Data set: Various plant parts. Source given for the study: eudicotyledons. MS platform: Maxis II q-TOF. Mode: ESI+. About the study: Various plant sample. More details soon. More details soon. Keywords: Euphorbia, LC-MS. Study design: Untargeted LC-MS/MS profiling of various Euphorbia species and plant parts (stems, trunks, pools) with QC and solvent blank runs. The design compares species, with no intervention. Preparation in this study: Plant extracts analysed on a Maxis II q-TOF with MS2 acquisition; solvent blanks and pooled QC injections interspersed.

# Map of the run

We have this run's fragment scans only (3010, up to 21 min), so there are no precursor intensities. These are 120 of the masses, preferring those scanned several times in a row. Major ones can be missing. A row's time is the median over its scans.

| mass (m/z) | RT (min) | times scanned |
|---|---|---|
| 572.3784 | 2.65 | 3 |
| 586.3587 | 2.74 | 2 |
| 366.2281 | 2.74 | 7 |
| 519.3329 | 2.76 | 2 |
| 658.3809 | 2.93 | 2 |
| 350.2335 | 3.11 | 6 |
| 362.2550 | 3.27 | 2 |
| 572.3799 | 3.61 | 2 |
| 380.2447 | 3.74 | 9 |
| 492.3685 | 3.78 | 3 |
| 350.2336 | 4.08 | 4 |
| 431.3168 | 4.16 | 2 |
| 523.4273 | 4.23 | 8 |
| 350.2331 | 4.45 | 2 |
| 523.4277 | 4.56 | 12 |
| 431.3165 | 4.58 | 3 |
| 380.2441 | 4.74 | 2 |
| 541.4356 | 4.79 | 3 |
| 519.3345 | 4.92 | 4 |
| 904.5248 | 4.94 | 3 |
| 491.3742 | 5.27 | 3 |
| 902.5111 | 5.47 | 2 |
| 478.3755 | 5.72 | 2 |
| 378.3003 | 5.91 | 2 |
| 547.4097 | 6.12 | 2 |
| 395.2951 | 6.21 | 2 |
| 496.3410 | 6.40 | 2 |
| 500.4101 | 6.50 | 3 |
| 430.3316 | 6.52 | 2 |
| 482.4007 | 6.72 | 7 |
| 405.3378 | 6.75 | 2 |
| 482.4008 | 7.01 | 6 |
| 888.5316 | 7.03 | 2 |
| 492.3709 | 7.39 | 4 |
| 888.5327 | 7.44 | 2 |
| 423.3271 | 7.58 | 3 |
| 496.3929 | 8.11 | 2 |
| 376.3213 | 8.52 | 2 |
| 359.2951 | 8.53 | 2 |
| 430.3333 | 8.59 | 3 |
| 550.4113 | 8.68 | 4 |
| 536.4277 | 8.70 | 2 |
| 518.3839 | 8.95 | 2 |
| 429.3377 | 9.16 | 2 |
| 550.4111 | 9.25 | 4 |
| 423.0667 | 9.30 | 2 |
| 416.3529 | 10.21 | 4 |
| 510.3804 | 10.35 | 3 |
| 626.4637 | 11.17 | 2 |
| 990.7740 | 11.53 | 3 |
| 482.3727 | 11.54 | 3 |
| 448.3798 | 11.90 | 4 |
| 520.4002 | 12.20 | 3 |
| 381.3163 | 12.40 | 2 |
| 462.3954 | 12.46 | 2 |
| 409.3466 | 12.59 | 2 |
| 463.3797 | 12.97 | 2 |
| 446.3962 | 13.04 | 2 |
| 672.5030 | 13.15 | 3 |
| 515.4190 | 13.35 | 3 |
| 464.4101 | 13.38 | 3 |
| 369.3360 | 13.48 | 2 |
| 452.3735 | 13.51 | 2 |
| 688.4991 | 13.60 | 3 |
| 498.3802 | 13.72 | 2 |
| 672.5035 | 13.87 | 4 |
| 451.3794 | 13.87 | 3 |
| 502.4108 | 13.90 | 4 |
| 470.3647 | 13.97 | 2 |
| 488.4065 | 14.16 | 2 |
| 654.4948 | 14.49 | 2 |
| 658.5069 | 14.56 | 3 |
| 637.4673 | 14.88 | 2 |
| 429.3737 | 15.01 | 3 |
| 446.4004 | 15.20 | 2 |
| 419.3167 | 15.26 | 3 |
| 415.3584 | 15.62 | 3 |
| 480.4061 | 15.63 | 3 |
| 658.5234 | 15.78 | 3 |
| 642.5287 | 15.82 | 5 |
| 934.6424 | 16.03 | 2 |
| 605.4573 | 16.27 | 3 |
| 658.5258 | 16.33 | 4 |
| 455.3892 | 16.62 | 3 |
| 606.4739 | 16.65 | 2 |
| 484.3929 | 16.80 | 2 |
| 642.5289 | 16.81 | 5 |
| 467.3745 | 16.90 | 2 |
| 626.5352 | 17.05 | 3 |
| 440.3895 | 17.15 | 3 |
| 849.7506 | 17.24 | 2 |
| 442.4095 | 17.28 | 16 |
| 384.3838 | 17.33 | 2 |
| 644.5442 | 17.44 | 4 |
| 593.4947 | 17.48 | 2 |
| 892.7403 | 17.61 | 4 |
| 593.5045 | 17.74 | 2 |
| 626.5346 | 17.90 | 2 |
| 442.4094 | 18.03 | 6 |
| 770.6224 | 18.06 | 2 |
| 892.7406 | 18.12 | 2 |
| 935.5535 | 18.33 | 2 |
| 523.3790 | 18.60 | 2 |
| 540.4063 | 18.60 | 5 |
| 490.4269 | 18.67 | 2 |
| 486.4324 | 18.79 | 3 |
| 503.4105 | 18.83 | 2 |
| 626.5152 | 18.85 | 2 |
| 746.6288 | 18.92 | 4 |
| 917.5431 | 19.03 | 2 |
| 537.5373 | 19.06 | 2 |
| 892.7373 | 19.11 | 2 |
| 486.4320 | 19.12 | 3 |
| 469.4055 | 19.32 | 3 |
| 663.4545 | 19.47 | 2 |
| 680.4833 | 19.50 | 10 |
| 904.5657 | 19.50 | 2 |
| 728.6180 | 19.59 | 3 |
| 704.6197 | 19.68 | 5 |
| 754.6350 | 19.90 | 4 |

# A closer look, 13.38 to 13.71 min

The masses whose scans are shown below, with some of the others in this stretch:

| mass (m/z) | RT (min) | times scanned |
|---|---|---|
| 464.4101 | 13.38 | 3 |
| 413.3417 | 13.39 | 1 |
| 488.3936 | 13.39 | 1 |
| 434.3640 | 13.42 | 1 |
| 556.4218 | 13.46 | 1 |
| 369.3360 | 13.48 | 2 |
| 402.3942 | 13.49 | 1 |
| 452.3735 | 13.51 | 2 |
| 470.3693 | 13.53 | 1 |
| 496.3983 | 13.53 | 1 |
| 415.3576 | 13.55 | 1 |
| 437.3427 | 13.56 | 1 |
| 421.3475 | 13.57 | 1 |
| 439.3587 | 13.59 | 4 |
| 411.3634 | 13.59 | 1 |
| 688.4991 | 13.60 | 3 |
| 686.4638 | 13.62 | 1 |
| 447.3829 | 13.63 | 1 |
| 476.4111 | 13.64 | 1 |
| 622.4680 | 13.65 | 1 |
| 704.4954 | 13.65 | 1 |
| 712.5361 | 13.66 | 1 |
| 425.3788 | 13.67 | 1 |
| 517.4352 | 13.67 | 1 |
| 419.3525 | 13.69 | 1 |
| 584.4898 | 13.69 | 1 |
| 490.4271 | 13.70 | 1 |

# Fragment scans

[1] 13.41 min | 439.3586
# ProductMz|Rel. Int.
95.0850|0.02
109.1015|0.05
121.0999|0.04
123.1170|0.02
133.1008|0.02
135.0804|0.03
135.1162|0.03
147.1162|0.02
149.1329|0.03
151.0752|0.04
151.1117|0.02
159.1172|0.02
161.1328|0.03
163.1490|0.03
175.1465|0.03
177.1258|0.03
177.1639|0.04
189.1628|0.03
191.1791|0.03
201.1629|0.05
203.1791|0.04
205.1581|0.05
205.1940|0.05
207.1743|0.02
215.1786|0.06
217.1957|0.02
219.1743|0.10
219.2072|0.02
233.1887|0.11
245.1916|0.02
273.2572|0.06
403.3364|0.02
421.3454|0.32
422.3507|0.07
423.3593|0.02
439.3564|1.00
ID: Peaks explained: 421.3454 C30H45O+, 233.1887 C16H25O+, 219.1743 C15H23O+, 215.1786 C16H23+. Composition C30H47O2+; not identified further. Estimated probability 0.99.

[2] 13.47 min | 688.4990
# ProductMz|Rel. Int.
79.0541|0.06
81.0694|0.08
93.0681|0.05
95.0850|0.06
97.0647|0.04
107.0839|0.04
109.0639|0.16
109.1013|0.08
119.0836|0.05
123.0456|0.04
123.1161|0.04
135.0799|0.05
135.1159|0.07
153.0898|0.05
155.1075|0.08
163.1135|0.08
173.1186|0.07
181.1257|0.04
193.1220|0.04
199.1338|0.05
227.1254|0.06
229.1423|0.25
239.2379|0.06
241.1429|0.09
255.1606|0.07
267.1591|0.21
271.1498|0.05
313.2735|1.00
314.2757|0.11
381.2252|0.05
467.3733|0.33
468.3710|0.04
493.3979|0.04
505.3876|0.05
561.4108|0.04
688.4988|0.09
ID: C37H70NO10+; most likely C37H66O10 as [M+NH4]+. No structure assigned. This scan alone may not settle the call. Estimated probability 0.72.

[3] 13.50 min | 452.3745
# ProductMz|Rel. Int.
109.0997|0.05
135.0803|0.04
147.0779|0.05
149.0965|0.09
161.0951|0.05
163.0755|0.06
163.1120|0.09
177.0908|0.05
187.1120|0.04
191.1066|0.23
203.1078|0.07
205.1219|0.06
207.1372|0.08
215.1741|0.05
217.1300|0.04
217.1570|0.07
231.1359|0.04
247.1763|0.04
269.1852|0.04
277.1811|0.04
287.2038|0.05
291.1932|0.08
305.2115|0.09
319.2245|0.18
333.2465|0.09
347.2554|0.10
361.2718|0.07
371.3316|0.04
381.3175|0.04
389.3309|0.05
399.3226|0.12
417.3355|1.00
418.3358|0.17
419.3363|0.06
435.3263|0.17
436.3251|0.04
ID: Fragment formulas: 417.3355 C27H45O3+, 207.1372 C13H19O2+, 191.1066 C12H15O2+, 163.1120 C11H15O+, 163.0755 C10H11O2+, 149.0965 C10H13O+. C27H50NO4+; most likely C27H46O4 as [M+NH4]+. No structure assigned. Estimated probability 0.74.

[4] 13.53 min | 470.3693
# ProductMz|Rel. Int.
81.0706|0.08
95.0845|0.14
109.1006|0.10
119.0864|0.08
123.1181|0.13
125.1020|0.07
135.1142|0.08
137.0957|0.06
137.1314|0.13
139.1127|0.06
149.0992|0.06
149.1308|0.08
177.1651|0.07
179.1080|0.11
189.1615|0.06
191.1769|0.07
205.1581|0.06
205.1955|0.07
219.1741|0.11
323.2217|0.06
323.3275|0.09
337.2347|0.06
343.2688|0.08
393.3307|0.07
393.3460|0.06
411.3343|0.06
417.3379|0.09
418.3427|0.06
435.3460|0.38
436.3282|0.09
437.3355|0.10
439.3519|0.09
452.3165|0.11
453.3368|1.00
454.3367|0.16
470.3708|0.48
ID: Low-mass fragments fit 109.1006 C8H13+, 81.0706 C6H9+.

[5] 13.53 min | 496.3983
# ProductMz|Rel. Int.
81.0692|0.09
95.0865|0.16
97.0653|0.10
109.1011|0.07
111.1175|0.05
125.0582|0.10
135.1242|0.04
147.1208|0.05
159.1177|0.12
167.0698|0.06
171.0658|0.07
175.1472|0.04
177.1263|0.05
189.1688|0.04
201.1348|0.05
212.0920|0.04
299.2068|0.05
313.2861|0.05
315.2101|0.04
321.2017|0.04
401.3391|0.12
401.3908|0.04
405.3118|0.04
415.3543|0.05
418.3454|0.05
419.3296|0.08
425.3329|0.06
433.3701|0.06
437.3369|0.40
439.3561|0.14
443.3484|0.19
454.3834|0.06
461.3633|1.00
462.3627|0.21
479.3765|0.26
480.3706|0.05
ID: Ion formula probably C29H54NO5+. This scan alone may not settle the call.

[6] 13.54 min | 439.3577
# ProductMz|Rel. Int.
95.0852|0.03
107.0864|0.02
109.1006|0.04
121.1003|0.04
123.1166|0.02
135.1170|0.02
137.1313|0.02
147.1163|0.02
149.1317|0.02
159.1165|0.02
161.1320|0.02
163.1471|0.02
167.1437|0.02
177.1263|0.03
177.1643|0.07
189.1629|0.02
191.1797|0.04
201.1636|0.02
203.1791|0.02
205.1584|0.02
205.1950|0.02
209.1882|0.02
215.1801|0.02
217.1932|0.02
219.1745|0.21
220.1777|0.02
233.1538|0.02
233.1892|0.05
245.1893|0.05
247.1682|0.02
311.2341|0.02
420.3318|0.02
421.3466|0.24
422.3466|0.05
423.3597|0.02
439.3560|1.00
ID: Fragment formulas: 421.3466 C30H45O+, 219.1745 C15H23O+. Composition C30H47O2+; not identified further. Estimated probability 0.99.

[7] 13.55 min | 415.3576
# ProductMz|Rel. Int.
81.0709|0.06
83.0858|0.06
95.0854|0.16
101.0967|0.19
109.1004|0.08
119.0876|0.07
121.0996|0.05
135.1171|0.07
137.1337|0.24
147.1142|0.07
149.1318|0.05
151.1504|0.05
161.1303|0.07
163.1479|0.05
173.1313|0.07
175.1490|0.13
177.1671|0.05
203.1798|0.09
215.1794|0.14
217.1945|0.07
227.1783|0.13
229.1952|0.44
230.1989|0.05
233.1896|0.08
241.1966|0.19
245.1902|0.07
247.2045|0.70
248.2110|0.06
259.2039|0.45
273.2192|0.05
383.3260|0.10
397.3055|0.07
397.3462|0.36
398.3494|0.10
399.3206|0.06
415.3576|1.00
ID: Assigned product ions: 397.3462 C28H45O+, 247.2045 C17H27O+, 229.1952 C17H25+, 215.1794 C16H23+, 101.0967 C6H13O+, 95.0854 C7H11+. Composition C28H47O2+; not identified further. Estimated probability 1.00.

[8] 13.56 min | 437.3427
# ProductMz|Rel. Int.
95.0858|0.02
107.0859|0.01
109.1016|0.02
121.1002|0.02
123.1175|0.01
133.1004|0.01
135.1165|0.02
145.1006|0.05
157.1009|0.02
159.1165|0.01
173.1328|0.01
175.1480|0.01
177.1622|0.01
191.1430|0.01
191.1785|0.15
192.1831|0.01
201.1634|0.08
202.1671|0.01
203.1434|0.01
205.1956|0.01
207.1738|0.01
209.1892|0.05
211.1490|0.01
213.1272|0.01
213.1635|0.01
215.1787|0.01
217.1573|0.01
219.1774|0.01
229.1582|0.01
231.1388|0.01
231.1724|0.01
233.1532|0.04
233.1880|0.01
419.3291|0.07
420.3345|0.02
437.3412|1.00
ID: Assigned product ions: 419.3291 C30H43O+, 233.1532 C15H21O2+, 209.1892 C14H25O+, 201.1634 C15H21+, 191.1785 C14H23+, 145.1006 C11H13+. Composition C30H45O2+; not identified further. Estimated probability 1.00.

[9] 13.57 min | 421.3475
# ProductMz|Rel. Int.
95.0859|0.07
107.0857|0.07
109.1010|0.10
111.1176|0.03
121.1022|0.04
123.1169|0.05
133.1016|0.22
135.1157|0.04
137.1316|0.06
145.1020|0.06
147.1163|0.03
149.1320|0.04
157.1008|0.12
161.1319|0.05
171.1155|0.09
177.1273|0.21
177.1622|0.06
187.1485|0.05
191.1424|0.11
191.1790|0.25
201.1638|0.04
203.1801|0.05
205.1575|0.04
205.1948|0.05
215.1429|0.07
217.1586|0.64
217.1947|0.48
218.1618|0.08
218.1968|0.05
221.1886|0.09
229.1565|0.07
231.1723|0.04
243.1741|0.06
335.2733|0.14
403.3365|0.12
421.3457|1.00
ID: Peaks explained: 217.1947 C16H25+, 217.1586 C15H21O+, 191.1790 C14H23+. Composition C30H45O+; not identified further. Estimated probability 0.98.

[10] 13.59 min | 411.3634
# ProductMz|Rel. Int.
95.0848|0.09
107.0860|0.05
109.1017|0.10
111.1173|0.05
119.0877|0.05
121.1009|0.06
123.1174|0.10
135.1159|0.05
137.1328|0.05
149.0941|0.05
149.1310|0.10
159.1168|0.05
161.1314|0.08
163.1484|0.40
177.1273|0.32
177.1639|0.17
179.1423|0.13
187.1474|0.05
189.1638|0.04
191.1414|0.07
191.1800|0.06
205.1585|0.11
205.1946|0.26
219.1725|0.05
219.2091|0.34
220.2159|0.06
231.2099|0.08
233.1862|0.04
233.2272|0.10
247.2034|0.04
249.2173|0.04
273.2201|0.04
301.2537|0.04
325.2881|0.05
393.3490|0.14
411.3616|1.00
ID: Fragment formulas: 233.2272 C17H29+, 205.1946 C15H25+, 205.1585 C14H21O+, 179.1423 C12H19O+, 177.1639 C13H21+, 177.1273 C12H17O+. C29H47O+; most likely C29H46O as [M+H]+. No structure assigned. Estimated probability 0.85.

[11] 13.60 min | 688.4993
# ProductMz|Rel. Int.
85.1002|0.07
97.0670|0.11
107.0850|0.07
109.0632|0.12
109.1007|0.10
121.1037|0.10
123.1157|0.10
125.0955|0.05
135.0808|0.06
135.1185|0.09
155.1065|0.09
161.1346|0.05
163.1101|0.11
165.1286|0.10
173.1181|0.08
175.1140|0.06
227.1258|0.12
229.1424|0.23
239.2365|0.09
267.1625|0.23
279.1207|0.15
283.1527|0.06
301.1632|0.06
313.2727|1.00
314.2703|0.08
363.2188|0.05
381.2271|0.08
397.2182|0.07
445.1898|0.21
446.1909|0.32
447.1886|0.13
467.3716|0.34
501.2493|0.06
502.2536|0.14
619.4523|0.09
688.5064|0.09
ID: Ion formula probably C37H70NO10+. This scan alone may not settle the call. Estimated probability 0.88.

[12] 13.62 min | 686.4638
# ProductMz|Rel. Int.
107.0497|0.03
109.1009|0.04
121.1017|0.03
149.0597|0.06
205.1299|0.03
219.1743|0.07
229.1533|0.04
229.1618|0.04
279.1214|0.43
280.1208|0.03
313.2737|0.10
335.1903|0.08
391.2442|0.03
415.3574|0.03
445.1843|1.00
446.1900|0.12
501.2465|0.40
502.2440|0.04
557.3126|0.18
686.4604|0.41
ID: Fragment formulas: 445.1843 C24H29O8+, 279.1214 C15H19O5+. C40H64NO8+; most likely C40H60O8 as [M+NH4]+. No structure assigned. Estimated probability 0.73.
Ranked candidates for C40H60O8 [M+NH4]+:
  CC(C)(C)c1cc(CCC(=O)OCC2(COC(=O)CCc3cc(C(C)(C)C)c(O)c(C(C)(C)C)c3)COCOC2)cc(C(C)(C)C)c1O (in silico) (0.17)
  none of these (0.83)

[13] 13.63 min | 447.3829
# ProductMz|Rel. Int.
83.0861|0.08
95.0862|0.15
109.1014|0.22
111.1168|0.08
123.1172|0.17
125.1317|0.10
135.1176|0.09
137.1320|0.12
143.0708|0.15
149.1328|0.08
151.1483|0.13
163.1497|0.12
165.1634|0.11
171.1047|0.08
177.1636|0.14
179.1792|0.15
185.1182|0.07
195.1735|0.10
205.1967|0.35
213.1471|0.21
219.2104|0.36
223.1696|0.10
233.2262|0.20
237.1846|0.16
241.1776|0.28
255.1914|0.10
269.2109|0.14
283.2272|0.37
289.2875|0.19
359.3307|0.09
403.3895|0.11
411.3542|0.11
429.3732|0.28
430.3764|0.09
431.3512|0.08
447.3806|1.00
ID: Ion formula probably C29H51O3+. Estimated probability 0.90.
Ranked candidates for C29H50O3 [M+H]+:
  CC(=O)OC1CC2(C)C(CCC3C2CCC2(C)C(C(C)CCCC(C)C)CCC32)CC1O (0.20)
  CC(C)C(O)CCC(C)C1CCC2C3CCC4CC5(CCC4(C)C3CCC12C)OCCO5 (0.08)
  none of these (0.72)

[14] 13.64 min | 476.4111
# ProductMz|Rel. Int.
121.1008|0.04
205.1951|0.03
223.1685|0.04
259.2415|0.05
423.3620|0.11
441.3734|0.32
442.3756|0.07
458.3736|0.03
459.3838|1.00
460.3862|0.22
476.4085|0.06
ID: Assigned ions: 459.3838 C30H51O3+, 441.3734 C30H49O2+, 423.3620 C30H47O+. Composition C30H54NO3+; not identified further. Estimated probability 1.00.

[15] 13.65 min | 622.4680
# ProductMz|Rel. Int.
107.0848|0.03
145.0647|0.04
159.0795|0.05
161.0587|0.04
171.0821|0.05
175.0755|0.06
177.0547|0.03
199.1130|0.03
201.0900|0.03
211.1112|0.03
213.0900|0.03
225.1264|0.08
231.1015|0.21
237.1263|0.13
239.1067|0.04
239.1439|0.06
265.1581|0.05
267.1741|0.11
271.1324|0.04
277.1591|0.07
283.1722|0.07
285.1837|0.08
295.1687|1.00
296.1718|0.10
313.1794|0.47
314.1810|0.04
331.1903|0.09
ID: Fragments: 313.1794 C20H25O3+, 295.1687 C20H23O2+, 231.1015 C14H15O3+. C36H64NO7+; most likely C36H60O7 as [M+NH4]+. No structure assigned. Estimated probability 0.97.

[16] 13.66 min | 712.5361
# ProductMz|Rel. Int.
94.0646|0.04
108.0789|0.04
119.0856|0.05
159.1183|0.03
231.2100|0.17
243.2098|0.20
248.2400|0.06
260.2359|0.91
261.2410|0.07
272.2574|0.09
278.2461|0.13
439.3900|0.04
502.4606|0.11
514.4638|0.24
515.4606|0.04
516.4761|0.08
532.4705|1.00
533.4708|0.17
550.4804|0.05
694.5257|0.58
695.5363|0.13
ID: Assigned product ions: 694.5257 C40H72NO8+, 532.4705 C34H62NO3+, 260.2359 C18H30N+. Tentatively the lipid HexCer 34:3;O3 (C40H73NO9, [M+H]+). Estimated probability 0.58.

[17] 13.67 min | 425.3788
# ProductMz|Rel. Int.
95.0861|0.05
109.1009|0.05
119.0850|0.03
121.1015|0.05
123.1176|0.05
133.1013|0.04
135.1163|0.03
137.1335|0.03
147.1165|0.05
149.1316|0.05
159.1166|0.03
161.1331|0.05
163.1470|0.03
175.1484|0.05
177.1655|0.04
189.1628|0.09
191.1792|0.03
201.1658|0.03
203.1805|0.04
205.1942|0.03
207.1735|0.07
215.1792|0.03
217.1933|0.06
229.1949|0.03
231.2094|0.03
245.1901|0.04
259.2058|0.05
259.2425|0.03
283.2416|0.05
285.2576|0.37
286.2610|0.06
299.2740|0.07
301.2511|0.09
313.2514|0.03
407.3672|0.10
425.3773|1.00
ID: Fragment formulas: 407.3672 C30H47+, 285.2576 C21H33+. Composition C30H49O+; not identified further. Estimated probability 1.00.

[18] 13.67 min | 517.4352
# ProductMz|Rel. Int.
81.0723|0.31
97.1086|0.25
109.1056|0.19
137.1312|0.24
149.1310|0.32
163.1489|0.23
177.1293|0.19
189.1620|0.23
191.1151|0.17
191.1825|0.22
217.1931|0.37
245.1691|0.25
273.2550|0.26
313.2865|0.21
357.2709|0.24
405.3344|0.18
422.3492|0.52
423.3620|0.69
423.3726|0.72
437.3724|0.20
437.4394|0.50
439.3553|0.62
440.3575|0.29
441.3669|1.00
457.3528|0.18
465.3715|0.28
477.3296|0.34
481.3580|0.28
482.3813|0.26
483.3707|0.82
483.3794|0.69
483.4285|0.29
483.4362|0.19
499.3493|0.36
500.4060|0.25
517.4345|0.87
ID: Mass differences fit NH3 to 500.4060.

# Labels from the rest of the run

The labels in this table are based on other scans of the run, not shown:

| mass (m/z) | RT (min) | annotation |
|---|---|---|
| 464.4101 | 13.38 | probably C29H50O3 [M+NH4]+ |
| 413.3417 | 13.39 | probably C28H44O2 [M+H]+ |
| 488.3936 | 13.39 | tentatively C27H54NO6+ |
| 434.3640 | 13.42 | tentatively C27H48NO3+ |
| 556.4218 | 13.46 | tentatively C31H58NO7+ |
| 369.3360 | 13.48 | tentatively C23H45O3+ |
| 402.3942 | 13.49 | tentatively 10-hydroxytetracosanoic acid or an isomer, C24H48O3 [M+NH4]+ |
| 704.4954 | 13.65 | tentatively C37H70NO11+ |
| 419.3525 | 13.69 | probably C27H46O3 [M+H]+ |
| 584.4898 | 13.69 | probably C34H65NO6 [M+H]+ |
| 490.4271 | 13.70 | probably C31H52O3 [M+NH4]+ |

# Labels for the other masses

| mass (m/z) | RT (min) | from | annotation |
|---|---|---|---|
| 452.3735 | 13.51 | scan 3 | probably C27H46O4 [M+NH4]+ |
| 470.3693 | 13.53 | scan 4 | unknown |
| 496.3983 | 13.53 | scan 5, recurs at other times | tentatively C29H54NO5+ (perhaps background, or a peak's tail) |
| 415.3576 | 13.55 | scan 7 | C28H47O2+ |
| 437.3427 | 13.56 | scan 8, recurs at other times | C30H45O2+ (perhaps background, or a peak's tail) |
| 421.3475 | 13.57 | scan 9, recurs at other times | C30H45O+ (perhaps background, or a peak's tail) |
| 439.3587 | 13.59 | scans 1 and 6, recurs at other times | C30H47O2+ (perhaps background, or a peak's tail) |
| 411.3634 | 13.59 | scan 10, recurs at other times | probably C29H46O [M+H]+ (perhaps background, or a peak's tail) |
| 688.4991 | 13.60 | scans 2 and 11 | probably C37H66O10 [M+NH4]+ |
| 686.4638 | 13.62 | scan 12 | probably C40H60O8 [M+NH4]+ |
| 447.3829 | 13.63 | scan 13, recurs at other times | tentatively C29H51O3+ (perhaps background, or a peak's tail) |
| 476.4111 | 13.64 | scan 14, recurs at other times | C30H54NO3+ (perhaps background, or a peak's tail) |
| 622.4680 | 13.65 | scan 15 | probably C36H60O7 [M+NH4]+ |
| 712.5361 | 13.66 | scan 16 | tentatively HexCer 34:3;O3, C40H73NO9 [M+H]+ |
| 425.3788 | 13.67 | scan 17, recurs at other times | C30H49O+ (perhaps background, or a peak's tail) |
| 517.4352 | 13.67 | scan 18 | unknown |